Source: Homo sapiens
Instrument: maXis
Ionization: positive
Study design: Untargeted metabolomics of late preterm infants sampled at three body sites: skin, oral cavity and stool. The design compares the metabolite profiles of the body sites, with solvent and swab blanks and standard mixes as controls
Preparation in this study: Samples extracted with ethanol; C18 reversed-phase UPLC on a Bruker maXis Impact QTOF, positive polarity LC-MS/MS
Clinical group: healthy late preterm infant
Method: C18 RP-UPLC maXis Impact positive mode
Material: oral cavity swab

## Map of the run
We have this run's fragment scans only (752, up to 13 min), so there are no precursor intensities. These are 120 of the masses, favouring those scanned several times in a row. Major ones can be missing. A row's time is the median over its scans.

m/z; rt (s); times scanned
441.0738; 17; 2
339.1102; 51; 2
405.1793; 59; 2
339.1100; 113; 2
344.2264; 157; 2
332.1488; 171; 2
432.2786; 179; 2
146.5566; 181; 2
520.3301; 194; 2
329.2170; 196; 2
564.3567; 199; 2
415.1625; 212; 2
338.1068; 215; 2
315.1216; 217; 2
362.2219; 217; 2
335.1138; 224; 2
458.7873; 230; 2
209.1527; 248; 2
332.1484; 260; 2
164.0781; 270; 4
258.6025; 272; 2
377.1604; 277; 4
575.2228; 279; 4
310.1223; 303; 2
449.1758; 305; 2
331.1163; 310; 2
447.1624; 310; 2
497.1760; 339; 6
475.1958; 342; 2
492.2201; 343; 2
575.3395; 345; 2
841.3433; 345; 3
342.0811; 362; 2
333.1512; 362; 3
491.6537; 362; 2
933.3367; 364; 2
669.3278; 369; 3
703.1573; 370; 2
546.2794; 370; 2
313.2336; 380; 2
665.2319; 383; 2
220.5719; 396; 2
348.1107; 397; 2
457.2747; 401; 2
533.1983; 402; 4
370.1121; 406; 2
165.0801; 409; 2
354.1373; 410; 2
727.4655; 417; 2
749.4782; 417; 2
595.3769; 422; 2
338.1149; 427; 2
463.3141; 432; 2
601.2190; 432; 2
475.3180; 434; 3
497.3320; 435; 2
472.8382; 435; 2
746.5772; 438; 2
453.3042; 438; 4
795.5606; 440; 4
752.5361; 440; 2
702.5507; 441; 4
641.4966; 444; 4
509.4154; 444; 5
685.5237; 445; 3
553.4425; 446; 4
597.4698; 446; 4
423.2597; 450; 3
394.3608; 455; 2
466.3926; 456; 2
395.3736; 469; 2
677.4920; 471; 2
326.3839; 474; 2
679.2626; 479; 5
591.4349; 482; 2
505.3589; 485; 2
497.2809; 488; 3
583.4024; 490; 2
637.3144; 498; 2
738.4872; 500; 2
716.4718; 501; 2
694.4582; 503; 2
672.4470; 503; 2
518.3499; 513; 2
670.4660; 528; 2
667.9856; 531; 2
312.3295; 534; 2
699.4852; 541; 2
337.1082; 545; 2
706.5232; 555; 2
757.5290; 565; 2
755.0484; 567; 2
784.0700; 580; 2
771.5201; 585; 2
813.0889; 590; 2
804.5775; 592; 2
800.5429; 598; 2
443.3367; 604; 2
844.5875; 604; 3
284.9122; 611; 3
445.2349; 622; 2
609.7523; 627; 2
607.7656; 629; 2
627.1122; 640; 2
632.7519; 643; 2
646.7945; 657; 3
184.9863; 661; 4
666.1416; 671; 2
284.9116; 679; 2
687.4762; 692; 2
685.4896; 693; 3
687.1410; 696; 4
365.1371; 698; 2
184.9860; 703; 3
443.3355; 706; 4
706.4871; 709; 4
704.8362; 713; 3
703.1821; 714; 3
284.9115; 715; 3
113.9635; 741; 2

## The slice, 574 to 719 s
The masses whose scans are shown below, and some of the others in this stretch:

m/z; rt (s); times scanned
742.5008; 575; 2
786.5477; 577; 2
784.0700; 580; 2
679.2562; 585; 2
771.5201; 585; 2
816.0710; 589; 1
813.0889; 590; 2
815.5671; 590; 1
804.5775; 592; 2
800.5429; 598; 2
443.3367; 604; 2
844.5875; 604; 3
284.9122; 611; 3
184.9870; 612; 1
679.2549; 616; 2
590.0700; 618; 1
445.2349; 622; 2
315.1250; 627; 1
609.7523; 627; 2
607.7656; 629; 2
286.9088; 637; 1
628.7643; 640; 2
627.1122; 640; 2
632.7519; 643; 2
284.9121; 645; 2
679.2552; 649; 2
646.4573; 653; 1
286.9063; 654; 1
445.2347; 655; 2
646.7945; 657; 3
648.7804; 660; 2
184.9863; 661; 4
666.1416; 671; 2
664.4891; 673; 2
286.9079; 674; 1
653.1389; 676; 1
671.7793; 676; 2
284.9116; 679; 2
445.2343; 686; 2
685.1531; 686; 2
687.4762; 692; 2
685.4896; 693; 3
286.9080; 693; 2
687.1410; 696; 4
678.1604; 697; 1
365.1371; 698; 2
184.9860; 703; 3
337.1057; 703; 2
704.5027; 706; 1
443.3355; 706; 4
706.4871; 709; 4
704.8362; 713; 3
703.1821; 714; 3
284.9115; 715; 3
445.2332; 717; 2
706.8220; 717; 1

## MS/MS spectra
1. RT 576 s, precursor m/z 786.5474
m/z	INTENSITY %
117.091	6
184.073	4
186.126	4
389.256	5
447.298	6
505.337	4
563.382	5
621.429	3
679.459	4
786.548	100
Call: Probably PC O-36:6, C44H78NO7P, as [M+Na]+. This ion alone may not settle the call.
Peak assignments: 117.091 C6H13O2+; 186.126 C11H17NNa+; 786.548 C44H78NNaO7P+ (precursor)

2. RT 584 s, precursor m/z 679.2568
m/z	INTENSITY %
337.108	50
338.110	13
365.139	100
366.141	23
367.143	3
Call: Ranked ion formulas (unconfirmed): C28H43N2O17+ 0.08.

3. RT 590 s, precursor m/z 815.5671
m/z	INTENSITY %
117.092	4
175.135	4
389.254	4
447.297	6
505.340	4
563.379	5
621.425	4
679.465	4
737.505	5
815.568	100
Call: Best ion formula, uncertain: C46H81NaO8P+. This ion alone may not settle the call.
Peak assignments: 117.092 C6H13O2+; 175.135 C9H19O3+; 563.379 C31H57NaO5P+; 737.505 C40H75NaO8P+ (loss of C6H6)

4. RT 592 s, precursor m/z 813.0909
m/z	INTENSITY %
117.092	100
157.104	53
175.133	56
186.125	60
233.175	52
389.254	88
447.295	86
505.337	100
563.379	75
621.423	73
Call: No confident match or formula.

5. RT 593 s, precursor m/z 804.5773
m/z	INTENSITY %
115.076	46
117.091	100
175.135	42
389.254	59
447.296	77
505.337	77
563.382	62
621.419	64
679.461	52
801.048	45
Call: No confident match or formula.

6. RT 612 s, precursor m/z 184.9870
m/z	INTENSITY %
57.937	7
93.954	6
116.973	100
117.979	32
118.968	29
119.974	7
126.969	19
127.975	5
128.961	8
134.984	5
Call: Likely inorganic or metal-containing ion.

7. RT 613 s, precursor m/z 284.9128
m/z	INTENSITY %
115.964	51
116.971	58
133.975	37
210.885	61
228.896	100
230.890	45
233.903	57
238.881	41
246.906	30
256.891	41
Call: Likely inorganic or metal-containing ion.

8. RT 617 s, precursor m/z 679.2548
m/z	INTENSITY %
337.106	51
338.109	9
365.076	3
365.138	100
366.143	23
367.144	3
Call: Ranked ion formulas (unconfirmed): C33H43O15+ 0.16.

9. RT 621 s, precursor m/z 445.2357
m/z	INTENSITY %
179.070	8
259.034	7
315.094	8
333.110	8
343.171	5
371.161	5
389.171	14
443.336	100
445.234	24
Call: Best ion formula, uncertain: C20H39NaO7P+. Some main peaks are unassigned, so the spectrum may be mixed.

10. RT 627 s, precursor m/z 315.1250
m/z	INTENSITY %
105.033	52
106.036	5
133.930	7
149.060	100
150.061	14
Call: [M+H]+ of C18H18O5; probably Diethylene glycol dibenzoate, O=C(OCCOCCOC(=O)c1ccccc1)c1ccccc1 or a near isomer.
Candidates for C18H18O5 [M+H]+, with the chance of each: 0.42 Diethylene glycol dibenzoate, O=C(OCCOCCOC(=O)c1ccccc1)c1ccccc1; 0.58 other
Peak assignments: 105.033 C7H5O+; 149.060 C9H9O2+

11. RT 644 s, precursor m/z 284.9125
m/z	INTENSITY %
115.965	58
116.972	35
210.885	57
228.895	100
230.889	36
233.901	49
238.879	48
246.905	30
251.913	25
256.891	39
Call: Likely inorganic or metal-containing ion.

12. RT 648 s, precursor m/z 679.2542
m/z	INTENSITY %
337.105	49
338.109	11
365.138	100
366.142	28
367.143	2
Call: Ranked ion formulas (unconfirmed): C40H39O10+ 0.15.

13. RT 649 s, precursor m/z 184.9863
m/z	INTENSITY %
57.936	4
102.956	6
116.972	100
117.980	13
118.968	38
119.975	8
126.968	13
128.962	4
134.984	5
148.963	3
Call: Likely inorganic or metal-containing ion.

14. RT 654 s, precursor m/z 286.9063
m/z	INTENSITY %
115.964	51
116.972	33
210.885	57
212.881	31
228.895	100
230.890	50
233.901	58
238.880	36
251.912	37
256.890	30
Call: Likely inorganic or metal-containing ion.

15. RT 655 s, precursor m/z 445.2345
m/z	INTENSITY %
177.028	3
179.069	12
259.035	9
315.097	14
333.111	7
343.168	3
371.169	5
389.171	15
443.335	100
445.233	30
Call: Best ion formula, uncertain: C20H39NaO7P+. Some main peaks are unassigned, so the spectrum may be mixed.

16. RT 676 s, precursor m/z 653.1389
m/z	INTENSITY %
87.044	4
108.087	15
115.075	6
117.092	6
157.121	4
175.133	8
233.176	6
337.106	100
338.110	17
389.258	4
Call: No confident match or formula.

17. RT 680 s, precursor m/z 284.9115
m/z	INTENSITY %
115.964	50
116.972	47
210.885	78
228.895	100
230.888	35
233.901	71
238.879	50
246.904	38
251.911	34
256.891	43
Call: Likely inorganic or metal-containing ion.

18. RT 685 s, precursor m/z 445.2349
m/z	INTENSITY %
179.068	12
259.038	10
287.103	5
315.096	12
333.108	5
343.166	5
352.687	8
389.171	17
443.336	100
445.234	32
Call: Best ion formula, uncertain: C20H39NaO7P+.

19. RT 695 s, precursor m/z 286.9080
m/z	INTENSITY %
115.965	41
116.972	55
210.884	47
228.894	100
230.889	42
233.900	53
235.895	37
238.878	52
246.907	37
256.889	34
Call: Likely inorganic or metal-containing ion.

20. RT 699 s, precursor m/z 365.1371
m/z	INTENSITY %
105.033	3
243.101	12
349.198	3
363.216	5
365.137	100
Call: Best ion formula, uncertain: C20H22NaO5+. This scan alone may not settle the call.

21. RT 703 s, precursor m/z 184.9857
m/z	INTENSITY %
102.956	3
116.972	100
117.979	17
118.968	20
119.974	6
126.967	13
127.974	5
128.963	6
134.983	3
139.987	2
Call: Likely inorganic or metal-containing ion.

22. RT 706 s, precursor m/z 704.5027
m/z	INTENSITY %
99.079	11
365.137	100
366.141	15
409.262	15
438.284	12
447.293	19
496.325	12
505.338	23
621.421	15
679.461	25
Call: Ranked ion formulas (unconfirmed): C41H71NO6P+ 0.09.

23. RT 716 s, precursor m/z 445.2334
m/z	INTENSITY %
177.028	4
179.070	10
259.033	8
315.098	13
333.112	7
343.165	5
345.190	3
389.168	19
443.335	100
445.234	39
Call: Best ion formula, uncertain: C20H39NaO7P+. Some main peaks are unassigned, so the spectrum may be mixed.

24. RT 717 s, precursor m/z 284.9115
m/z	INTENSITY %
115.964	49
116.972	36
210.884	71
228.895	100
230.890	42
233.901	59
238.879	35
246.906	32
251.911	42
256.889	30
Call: Likely inorganic or metal-containing ion.

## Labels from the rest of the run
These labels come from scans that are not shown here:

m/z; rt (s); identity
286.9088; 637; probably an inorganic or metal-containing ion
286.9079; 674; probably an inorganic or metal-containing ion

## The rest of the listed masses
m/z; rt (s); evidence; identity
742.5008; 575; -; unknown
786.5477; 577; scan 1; likely PC O-36:6, C44H78NO7P [M+Na]+
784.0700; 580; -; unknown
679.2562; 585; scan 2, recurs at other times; unknown (perhaps background, or a peak's tail)
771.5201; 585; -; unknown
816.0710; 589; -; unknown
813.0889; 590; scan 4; unknown
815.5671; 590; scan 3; tentatively C46H81NaO8P+
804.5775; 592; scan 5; unknown
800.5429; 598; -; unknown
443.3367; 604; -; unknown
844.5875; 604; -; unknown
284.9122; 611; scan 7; probably an inorganic or metal-containing ion
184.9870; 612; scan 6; probably an inorganic or metal-containing ion
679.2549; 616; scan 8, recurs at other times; unknown (perhaps background, or a peak's tail)
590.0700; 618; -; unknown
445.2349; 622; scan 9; tentatively C20H39NaO7P+ (the spectrum may be mixed)
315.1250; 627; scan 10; likely Diethylene glycol dibenzoate or an isomer, C18H18O5 [M+H]+, usually a lab contaminant
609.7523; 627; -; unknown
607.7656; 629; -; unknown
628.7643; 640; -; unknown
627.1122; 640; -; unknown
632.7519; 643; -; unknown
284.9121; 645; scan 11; probably an inorganic or metal-containing ion
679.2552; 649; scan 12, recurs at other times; unknown (perhaps background, or a peak's tail)
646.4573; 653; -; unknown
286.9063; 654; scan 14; probably an inorganic or metal-containing ion
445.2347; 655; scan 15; tentatively C20H39NaO7P+ (the spectrum may be mixed)
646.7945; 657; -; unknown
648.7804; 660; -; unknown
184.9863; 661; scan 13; probably an inorganic or metal-containing ion
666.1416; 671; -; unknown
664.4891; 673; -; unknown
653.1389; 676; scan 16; unknown
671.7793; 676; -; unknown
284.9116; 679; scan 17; probably an inorganic or metal-containing ion
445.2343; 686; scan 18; tentatively C20H39NaO7P+
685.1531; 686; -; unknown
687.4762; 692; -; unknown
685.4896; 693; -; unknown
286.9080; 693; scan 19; probably an inorganic or metal-containing ion
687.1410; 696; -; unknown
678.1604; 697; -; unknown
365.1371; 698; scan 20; tentatively C20H22NaO5+
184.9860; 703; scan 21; probably an inorganic or metal-containing ion
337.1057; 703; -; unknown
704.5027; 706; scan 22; unknown
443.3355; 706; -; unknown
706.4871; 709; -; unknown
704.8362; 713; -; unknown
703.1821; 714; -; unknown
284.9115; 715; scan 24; probably an inorganic or metal-containing ion
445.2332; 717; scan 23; tentatively C20H39NaO7P+ (the spectrum may be mixed)
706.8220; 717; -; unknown